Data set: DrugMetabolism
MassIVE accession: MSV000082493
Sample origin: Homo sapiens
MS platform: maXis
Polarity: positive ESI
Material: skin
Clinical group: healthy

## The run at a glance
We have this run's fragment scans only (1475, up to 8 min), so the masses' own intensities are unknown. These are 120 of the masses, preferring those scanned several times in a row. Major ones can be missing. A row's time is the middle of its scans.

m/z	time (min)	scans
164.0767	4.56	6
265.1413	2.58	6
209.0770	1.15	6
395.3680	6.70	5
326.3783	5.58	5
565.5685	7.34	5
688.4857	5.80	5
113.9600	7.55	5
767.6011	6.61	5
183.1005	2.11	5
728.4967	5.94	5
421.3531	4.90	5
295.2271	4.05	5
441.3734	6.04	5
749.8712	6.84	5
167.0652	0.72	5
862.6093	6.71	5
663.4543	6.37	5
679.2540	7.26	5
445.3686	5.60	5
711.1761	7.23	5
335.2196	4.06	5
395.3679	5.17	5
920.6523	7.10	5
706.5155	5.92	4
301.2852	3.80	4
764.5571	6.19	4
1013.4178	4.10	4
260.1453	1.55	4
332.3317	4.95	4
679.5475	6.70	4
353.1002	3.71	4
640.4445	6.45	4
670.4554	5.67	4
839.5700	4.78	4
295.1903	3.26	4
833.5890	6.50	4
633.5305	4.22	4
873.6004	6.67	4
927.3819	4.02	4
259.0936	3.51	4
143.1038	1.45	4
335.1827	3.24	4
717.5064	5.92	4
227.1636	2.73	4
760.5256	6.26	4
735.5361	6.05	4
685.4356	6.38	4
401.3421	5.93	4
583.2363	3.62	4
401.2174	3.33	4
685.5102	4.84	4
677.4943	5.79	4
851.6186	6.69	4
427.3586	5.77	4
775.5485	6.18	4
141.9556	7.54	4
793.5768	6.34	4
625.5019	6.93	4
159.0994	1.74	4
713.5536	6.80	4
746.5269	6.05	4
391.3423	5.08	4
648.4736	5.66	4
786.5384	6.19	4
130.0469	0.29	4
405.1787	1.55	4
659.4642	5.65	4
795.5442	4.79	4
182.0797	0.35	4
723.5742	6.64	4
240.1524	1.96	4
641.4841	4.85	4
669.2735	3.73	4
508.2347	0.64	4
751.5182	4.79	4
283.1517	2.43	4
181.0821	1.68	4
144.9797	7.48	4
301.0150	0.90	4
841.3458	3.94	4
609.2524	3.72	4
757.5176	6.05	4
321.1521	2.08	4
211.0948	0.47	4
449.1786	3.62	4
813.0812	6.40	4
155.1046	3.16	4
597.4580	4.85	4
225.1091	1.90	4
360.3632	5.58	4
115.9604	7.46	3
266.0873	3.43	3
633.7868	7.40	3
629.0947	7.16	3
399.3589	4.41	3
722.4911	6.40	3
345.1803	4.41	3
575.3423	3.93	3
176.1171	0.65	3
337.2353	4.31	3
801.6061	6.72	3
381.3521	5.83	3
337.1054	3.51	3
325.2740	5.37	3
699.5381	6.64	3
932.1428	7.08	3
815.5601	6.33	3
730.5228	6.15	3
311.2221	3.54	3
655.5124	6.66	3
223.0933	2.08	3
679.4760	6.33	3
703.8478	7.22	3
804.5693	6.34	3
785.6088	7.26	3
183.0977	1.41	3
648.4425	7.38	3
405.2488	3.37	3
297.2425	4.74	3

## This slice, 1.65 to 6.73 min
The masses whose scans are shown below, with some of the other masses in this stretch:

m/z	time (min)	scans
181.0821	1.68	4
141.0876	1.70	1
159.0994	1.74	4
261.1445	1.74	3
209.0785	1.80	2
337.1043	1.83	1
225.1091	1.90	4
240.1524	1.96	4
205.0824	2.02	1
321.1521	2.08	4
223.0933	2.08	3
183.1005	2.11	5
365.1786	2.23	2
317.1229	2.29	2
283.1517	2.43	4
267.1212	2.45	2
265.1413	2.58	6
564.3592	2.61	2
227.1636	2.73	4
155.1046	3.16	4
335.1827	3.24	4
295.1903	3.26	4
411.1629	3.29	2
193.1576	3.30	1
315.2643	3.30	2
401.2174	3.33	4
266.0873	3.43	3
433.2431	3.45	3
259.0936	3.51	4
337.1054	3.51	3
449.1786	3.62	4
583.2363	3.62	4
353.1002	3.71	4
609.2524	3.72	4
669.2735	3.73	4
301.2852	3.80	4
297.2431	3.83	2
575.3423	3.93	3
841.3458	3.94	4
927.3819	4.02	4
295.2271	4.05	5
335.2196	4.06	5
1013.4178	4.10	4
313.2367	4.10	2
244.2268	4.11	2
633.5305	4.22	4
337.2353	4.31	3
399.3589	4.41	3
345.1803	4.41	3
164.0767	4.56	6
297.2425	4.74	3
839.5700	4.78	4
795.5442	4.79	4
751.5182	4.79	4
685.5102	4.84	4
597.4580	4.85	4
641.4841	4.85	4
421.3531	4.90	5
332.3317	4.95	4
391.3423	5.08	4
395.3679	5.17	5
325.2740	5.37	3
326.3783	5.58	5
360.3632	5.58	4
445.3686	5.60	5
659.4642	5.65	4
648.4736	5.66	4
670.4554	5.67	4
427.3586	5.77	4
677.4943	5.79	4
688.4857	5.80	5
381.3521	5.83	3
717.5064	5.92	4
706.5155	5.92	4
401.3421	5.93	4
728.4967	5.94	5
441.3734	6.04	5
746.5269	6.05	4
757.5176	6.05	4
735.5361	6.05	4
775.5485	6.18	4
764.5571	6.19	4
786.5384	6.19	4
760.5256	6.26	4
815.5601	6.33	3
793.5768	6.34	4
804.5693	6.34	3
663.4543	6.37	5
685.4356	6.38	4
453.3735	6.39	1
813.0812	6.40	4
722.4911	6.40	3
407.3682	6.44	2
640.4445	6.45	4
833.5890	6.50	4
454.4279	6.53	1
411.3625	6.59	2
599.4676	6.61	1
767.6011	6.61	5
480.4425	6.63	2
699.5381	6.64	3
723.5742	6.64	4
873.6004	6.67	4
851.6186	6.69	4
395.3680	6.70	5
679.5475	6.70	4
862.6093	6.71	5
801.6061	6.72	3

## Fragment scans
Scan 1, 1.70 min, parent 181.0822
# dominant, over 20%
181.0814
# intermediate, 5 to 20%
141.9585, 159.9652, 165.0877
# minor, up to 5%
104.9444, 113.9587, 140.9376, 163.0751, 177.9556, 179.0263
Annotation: Likely inorganic or metal-containing ion. A better scan would help confirm this.

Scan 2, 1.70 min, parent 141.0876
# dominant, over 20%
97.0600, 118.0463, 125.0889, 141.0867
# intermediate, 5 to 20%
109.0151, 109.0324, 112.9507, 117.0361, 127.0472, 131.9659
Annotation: Tentative composition C6H14NaO2+. A better scan would help confirm this. Some main peaks are unassigned, so the spectrum may be mixed.

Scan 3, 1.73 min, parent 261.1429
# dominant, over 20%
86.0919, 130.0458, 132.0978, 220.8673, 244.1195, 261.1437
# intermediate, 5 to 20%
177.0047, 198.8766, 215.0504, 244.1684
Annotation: Tentative composition C11H21N2O5+.

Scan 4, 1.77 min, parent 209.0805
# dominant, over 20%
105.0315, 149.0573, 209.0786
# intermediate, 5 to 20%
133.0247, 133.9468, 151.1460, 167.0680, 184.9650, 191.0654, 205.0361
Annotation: Tentative composition C11H13O4+.

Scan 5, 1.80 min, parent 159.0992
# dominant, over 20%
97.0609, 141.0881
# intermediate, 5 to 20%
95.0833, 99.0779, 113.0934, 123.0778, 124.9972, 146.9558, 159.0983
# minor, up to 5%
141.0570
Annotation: Tentative composition C6H16NaO3+. Another ion of the same compound would help confirm this.
Fragment ions: 97.0609 C4H10NaO+ loss of C2H6O2; 141.0881 C6H14NaO2+ loss of H2O; 159.0983 C6H16NaO3+ precursor

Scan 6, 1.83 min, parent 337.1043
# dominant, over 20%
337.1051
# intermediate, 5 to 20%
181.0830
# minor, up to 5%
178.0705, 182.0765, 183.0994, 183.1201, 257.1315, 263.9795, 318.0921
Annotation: Tentative composition C18H18NaO5+. Another ion of the same compound would help confirm this.

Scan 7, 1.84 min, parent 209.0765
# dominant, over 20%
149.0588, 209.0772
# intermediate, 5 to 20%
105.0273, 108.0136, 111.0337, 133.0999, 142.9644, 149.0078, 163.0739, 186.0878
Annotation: Tentative composition C9H14NaO4+. A better scan would help confirm this.
Fragment ions: 149.0588 C9H9O2+; 163.0739 C8H12NaO2+ loss of CH2O2; 209.0772 C9H14NaO4+ precursor

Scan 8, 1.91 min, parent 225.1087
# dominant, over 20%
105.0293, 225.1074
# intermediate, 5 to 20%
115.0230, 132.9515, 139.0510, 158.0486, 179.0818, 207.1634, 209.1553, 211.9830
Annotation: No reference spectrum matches. Formula: undetermined.

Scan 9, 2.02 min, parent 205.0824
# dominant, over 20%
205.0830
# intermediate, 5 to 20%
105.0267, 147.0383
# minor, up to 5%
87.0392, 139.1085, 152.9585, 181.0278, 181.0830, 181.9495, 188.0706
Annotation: Tentative composition C10H14NaO3+. A better scan would help confirm this.

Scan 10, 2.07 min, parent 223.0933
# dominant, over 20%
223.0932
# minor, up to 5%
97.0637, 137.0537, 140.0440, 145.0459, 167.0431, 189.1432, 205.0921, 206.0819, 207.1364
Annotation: Tentative composition C10H16NaO4+. A better scan would help confirm this.

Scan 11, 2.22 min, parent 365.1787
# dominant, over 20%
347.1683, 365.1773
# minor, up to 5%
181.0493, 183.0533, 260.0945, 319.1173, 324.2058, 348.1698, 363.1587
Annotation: Ion C21H22FN4O+; neutral C21H21FN4O, RDBE 13; structure open.
Fragment ions: 183.0533 C11H7N2O+ loss of C10H15FN2; 347.1683 C21H20FN4+ loss of H2O; 365.1773 C21H22FN4O+ precursor

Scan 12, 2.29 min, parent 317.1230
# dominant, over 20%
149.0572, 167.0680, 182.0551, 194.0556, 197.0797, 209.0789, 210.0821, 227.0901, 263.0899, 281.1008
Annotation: Ion C14H21O8+, likely [M+H]+ of C14H20O8; structure open.
Fragment ions: 167.0680 C9H11O3+ loss of C5H10O5; 197.0797 C10H13O4+ loss of C4H8O4; 209.0789 C11H13O4+ loss of C3H8O4; 227.0901 C11H15O5+ loss of C3H6O3; 263.0899 C14H15O5+ loss of 3 H2O; 281.1008 C14H17O6+ loss of 2 H2O

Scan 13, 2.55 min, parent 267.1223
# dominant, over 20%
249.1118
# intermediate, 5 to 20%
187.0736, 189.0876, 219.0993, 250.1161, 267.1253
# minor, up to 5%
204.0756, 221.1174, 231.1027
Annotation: Ion C14H19O5+, likely [M+H]+ of C14H18O5; structure open.
Fragment ions: 187.0736 C12H11O2+; 219.0993 C13H15O3+ loss of CH4O2; 249.1118 C14H17O4+ loss of H2O

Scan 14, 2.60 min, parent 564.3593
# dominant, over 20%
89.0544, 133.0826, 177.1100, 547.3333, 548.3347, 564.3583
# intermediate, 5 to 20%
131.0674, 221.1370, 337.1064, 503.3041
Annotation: C24H50O13, seen as [M+NH4]+; assigned to dodecaethylene glycol, OCCOCCOCCOCCOCCOCCOCCOCCOCCOCCOCCOCCO. Class: Organooxygen compounds.
Chance of each structure for C24H50O13 [M+NH4]+: 0.95 dodecaethylene glycol, OCCOCCOCCOCCOCCOCCOCCOCCOCCOCCOCCOCCO; 0.05 something else
Fragment ions: 177.1100 C8H17O4+ (*CCOCCOCCOCCO); 221.1370 C10H21O5+ (*CCOCCOCCOCCOCCO); 503.3041 C22H47O12+ (*OCCOCCOCCOCCOCCOCCOCCOCCOCCOCCOCCO); 547.3333 C24H51O13+ loss of NH3; 564.3583 C24H54NO13+ precursor

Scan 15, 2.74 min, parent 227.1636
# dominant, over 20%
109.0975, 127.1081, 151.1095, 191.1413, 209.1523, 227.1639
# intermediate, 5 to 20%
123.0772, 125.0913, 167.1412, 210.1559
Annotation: Ion C13H23O3+, likely [M+H]+ of C13H22O3; structure open.
Fragment ions: 151.1095 C10H15O+ loss of C3H8O2; 167.1412 C11H19O+ loss of C2H4O2; 191.1413 C13H19O+ loss of 2 H2O; 209.1523 C13H21O2+ loss of H2O; 227.1639 C13H23O3+ precursor

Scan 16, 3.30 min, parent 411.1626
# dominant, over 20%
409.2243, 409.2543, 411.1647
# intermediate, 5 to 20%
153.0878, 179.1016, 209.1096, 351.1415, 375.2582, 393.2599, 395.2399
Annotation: Tentative composition C18H28NaO9+. A better scan would help confirm this.

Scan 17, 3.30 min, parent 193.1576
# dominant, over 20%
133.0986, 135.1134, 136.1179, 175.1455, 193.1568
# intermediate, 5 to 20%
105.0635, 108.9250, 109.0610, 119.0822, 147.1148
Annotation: Ion formula C13H21O+; adduct and structure open. A better scan would help confirm this. Some main peaks are unassigned, so the spectrum may be mixed.

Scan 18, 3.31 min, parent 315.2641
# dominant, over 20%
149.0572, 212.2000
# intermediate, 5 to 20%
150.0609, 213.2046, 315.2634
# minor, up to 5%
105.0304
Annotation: Tentatively carboxymethyl-[3-(decanoylamino)propyl]-dimethylazanium, CCCCCCCCCC(=O)NCCC[N+](C)(C)CC(=O)O (C17H34N2O3, [M+H]+). A better scan would help confirm this.
Chance of each structure for C17H35N2O3 [M+H]+: 0.68 carboxymethyl-[3-(decanoylamino)propyl]-dimethylazanium, CCCCCCCCCC(=O)NCCC[N+](C)(C)CC(=O)O; 0.32 something else
Fragment ions: 212.2000 C13H26NO+ loss of C4H9NO2; 315.2634 C17H35N2O3+ precursor

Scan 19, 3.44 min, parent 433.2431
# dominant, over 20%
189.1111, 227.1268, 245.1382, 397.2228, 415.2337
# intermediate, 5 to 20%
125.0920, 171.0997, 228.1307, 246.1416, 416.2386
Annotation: Tentative composition C21H37O9+.
Fragment ions: 171.0997 C9H15O3+; 189.1111 C9H17O4+; 227.1268 C12H19O4+; 245.1382 C12H21O5+ loss of C9H16O4; 397.2228 C21H33O7+ loss of 2 H2O; 415.2337 C21H35O8+ loss of H2O

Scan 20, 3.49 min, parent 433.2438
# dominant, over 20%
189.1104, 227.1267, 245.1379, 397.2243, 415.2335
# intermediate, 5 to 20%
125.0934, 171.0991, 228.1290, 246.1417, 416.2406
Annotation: Tentative composition C21H37O9+.
Fragment ions: 171.0991 C9H15O3+; 189.1104 C9H17O4+; 227.1267 C12H19O4+; 245.1379 C12H21O5+ loss of C9H16O4; 397.2243 C21H33O7+ loss of 2 H2O; 415.2335 C21H35O8+ loss of H2O

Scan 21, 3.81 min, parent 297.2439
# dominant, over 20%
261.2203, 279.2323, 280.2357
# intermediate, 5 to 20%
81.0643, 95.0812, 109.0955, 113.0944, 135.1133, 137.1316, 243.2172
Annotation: Ion formula C18H33O3+; adduct and structure open.
Fragment ions: 113.0944 C7H13O+ loss of C11H20O2; 137.1316 C10H17+ loss of C8H16O3; 261.2203 C18H29O+ loss of 2 H2O; 279.2323 C18H31O2+ loss of H2O

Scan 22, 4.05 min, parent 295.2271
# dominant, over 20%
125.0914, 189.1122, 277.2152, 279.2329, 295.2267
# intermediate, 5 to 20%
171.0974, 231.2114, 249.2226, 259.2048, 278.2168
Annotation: Ion formula C18H31O3+; adduct and structure open.
Fragment ions: 231.2114 C17H27+ loss of CH2O2 + H2O; 249.2226 C17H29O+ loss of CH2O2; 259.2048 C18H27O+ loss of 2 H2O; 277.2152 C18H29O2+ loss of H2O; 295.2267 C18H31O3+ precursor

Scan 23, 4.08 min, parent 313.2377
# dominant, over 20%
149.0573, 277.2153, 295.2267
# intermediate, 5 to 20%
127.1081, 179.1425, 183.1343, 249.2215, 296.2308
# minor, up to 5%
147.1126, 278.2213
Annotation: Ion C18H33O4+, likely [M+H]+ of C18H32O4; structure open. Class: Fatty Acyls.
Fragment ions: 179.1425 C12H19O+ loss of C6H14O3; 249.2215 C17H29O+ loss of CH2O2 + H2O; 277.2153 C18H29O2+ loss of 2 H2O; 295.2267 C18H31O3+ loss of H2O

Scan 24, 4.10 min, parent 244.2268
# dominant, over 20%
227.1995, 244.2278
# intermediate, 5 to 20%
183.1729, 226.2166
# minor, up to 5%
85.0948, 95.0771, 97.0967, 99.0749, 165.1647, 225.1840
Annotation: Ion C14H30NO2+, likely [M+H]+ of C14H29NO2; structure open.
Chance of each structure for C14H29NO2 [M+H]+: 0.43 N-lauroylethanolamine, CCCCCCCCCCCC(=O)NCCO; 0.57 something else
Fragment ions: 165.1647 C12H21+; 183.1729 C12H23O+ loss of C2H7NO; 226.2166 C14H28NO+ loss of H2O; 227.1995 C14H27O2+ loss of NH3; 244.2278 C14H30NO2+ precursor

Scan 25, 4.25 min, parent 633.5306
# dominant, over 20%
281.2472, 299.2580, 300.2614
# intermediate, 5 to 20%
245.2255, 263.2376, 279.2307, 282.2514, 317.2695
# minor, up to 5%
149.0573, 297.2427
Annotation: Ion formula C36H73O8+; adduct and structure open. Class: Fatty Acyls.
Fragment ions: 245.2255 C18H29+; 263.2376 C18H31O+; 279.2307 C18H31O2+; 281.2472 C18H33O2+; 297.2427 C18H33O3+; 299.2580 C18H35O3+; 317.2695 C18H37O4+

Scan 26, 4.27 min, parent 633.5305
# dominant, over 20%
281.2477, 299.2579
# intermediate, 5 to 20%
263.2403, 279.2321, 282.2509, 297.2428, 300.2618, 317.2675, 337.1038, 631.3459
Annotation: Ion formula C36H73O8+; adduct and structure open. Class: Fatty Acyls.
Fragment ions: 279.2321 C18H31O2+; 281.2477 C18H33O2+; 297.2428 C18H33O3+; 299.2579 C18H35O3+; 317.2675 C18H37O4+

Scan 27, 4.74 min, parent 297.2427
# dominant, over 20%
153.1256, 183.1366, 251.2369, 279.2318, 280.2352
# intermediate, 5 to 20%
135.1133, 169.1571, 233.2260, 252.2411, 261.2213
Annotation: Ion C18H33O3+, likely [M+H]+ of C18H32O3; structure open.
Fragment ions: 153.1256 C10H17O+ loss of C8H16O2; 169.1571 C11H21O+ loss of C7H12O2; 183.1366 C11H19O2+ loss of C7H14O; 233.2260 C17H29+ loss of CH2O2 + H2O; 251.2369 C17H31O+ loss of CH2O2; 261.2213 C18H29O+ loss of 2 H2O; 279.2318 C18H31O2+ loss of H2O

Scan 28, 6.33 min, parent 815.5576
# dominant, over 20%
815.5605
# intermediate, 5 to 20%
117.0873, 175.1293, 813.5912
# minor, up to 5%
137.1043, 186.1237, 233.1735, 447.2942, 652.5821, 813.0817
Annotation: Ion formula C46H81NaO8P+; adduct and structure open. Another ion of the same compound would help confirm this.

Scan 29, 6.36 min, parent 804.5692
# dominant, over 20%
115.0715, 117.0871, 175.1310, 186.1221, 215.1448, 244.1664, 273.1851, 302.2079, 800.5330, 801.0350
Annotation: Tentative composition C45H79N3O7P+. Another ion of the same compound would help confirm this.
Fragment ions: 175.1310 C9H19O3+; 186.1221 C8H16N3O2+; 273.1851 C18H25O2+

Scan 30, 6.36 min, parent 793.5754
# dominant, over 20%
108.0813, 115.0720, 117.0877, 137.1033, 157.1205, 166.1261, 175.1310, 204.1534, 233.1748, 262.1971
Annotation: Tentative composition C46H82O8P+. Another ion of the same compound would help confirm this. Some main peaks are unassigned, so the spectrum may be mixed.

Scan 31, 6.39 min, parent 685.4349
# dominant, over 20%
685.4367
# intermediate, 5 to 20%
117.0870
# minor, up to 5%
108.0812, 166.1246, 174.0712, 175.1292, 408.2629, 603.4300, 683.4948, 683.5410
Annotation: Ion formula C42H63NaO4P+; adduct and structure open. Another ion of the same compound would help confirm this.

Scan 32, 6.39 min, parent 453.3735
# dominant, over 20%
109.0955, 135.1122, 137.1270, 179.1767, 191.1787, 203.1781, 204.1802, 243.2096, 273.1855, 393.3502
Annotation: Ion formula C31H49O2+; adduct and structure open.

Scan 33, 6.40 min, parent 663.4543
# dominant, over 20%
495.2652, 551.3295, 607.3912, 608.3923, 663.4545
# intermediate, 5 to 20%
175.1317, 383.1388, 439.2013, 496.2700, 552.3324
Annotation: Level 2: Tris(2,4-di-tert-butylphenyl)phosphate | C42H63O4P | [M+H]+ | CC(C)(C)c1ccc(OP(=O)(Oc2ccc(C(C)(C)C)cc2C(C)(C)C)Oc2ccc(C(C)(C)C)cc2C(C)(C)C)c(C(C)(C)C)c1 A positional isomer or stereoisomer could give the same spectrum.
Fragment ions: 383.1388 C22H24O4P+; 439.2013 C26H32O4P+; 495.2652 C30H40O4P+ loss of C12H24; 551.3295 C34H48O4P+ loss of C8H16; 607.3912 C38H56O4P+ loss of C4H8; 663.4545 C42H64O4P+ precursor

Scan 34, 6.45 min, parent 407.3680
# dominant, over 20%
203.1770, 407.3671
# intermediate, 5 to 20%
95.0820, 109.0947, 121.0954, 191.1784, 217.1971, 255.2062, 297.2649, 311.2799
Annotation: Ion formula C30H47+; adduct and structure open. A better scan would help confirm this.

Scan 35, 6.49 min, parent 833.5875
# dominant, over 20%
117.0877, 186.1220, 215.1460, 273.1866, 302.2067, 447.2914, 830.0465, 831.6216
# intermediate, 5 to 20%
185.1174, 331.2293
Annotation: Tentative composition C48H83NO8P+. What was isolated is the M+1 isotope of that ion.

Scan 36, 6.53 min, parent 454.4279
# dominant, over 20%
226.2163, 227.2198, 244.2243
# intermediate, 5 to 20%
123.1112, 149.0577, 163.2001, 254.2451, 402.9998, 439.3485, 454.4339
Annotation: Tentative composition C28H56NO3+. A better scan would help confirm this.
Fragment ions: 226.2163 C14H28NO+; 244.2243 C14H30NO2+; 254.2451 C16H32NO+

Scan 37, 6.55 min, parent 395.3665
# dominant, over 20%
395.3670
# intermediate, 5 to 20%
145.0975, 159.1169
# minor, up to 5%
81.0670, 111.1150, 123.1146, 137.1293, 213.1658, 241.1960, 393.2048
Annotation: Tentative composition C29H47+.

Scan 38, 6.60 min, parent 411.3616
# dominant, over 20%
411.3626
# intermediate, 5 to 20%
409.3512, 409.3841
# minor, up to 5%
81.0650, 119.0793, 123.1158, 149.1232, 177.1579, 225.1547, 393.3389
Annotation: Tentative composition C29H47O+. A better scan would help confirm this.

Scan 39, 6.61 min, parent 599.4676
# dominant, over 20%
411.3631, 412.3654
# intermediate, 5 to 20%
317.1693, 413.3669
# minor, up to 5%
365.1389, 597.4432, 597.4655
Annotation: Ion C38H63O5+, likely [M+H]+ of C38H62O5; structure open.
Chance of each structure for C38H62O5 [M+H]+: 0.15 CCC(CCC(C)C1CCC2C3C(=O)C=C4CC(OC(=O)CCCCCCCC(=O)O)CCC4(C)C3CCC12C)C(C)C (in silico); 0.85 something else
Fragment ions: 411.3631 C29H47O+ loss of C9H16O4

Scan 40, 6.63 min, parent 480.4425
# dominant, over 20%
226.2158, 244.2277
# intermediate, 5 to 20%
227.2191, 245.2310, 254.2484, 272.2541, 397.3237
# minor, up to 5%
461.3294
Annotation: Tentatively the lipid Cer 30:1;O3 (C30H59NO4, [M+H-H2O]+). A better scan would help confirm this.
Fragment ions: 226.2158 C14H28NO+; 244.2277 C14H30NO2+; 254.2484 C16H32NO+

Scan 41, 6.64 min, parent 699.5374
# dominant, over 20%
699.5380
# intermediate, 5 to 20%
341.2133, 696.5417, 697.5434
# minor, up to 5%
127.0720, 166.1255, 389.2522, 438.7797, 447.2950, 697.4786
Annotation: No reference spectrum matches. Formula: undetermined.

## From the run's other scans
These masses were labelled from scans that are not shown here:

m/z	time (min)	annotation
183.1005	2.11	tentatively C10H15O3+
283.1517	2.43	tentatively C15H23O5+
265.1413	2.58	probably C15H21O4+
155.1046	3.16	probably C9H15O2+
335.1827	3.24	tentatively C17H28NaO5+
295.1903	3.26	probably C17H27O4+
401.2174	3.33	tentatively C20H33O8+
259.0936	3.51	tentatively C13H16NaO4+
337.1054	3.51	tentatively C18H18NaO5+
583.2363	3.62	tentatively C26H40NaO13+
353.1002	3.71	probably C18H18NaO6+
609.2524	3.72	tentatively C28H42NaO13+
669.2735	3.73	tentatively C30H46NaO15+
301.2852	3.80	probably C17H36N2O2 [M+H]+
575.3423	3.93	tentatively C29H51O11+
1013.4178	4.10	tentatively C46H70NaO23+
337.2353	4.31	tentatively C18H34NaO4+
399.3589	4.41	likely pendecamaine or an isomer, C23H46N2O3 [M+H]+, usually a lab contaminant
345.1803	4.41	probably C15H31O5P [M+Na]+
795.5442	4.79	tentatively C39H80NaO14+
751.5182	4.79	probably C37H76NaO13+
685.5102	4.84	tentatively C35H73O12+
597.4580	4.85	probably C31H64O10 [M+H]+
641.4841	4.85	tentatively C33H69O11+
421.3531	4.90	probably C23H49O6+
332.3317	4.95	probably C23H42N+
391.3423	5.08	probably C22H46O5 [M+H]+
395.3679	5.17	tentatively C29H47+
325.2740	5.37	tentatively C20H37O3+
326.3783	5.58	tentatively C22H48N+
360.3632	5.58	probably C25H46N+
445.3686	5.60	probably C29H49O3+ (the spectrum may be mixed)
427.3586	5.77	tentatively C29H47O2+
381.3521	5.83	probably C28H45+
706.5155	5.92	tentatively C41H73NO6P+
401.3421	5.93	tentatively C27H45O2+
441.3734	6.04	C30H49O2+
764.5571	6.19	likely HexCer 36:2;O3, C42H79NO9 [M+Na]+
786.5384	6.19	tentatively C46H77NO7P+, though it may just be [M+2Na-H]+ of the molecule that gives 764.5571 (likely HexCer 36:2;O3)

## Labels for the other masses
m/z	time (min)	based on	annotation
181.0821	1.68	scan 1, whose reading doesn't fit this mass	unknown
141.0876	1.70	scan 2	tentatively C6H14NaO2+ (the spectrum may be mixed)
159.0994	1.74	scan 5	tentatively C6H16NaO3+
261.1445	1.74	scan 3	tentatively C11H21N2O5+
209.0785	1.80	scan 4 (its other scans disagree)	tentatively C11H13O4+
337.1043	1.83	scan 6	tentatively C18H18NaO5+
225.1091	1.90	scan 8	unknown
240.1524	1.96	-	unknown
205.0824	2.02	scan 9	tentatively C10H14NaO3+
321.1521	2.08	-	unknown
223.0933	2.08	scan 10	tentatively C10H16NaO4+
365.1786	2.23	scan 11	C21H22FN4O+
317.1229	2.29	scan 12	probably C14H20O8 [M+H]+
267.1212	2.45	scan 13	probably C14H18O5 [M+H]+
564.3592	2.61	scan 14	dodecaethylene glycol, C24H50O13 [M+NH4]+, usually a lab contaminant
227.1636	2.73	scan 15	probably C13H22O3 [M+H]+
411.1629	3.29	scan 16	tentatively C18H28NaO9+
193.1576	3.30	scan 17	probably C13H21O+ (the spectrum may be mixed)
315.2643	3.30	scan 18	tentatively carboxymethyl-[3-(decanoylamino)propyl]-dimethylazanium, C17H34N2O3 [M+H]+, usually a lab contaminant
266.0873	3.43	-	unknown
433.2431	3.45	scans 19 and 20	tentatively C21H37O9+
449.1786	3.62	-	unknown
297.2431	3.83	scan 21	C18H33O3+
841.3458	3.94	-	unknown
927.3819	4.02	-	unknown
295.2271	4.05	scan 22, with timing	probably [M+H-H2O]+ of the molecule that gives 313.2367 (C18H32O4)
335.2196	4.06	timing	probably [M+Na]+ of the molecule that gives 313.2367 (C18H32O4)
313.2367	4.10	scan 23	probably C18H32O4 [M+H]+
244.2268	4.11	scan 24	probably C14H29NO2 [M+H]+
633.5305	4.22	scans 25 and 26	C36H73O8+
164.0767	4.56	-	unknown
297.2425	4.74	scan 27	probably C18H32O3 [M+H]+
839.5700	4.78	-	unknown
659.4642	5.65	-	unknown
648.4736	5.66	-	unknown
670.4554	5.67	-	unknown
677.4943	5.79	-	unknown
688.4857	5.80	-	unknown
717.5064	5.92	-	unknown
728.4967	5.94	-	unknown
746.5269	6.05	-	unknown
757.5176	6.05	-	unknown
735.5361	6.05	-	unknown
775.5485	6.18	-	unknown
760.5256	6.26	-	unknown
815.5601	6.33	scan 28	probably C46H81NaO8P+
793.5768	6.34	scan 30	tentatively C46H82O8P+ (the spectrum may be mixed)
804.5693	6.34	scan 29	tentatively C45H79N3O7P+
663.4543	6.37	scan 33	putatively Tris(2,4-di-tert-butylphenyl)phosphate, C42H63O4P [M+H]+, usually a lab contaminant
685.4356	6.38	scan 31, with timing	probably [M+Na]+ of the molecule that gives 663.4543 (putatively Tris(2,4-di-tert-butylphenyl)phosphate), usually a lab contaminant
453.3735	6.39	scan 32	probably C31H49O2+
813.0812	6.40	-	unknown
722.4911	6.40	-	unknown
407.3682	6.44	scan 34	probably C30H47+
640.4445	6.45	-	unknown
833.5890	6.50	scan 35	perhaps an isotope peak of C48H83NO8P+
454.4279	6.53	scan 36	tentatively C28H56NO3+
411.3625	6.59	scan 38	tentatively C29H47O+
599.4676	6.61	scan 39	probably C38H62O5 [M+H]+
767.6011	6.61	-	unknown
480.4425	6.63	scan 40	tentatively Cer 30:1;O3, C30H59NO4 [M+H-H2O]+
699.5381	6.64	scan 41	unknown
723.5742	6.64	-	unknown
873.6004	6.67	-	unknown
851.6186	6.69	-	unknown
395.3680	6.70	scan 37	tentatively C29H47+
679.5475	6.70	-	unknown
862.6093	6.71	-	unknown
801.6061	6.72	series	likely a PEG-type polymer or detergent, in a series 44.026 Da apart in neutral mass

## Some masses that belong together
- At 4.10 min, 3 masses probably come from one molecule, C18H32O4: 313.2367 [M+H]+, 335.2196 [M+Na]+ and 295.2271 [M+H-H2O]+.
- At 6.37 min, 2 masses probably come from one molecule, putatively Tris(2,4-di-tert-butylphenyl)phosphate (C42H63O4P), usually a lab contaminant: 663.4543 [M+H]+ and 685.4356 [M+Na]+.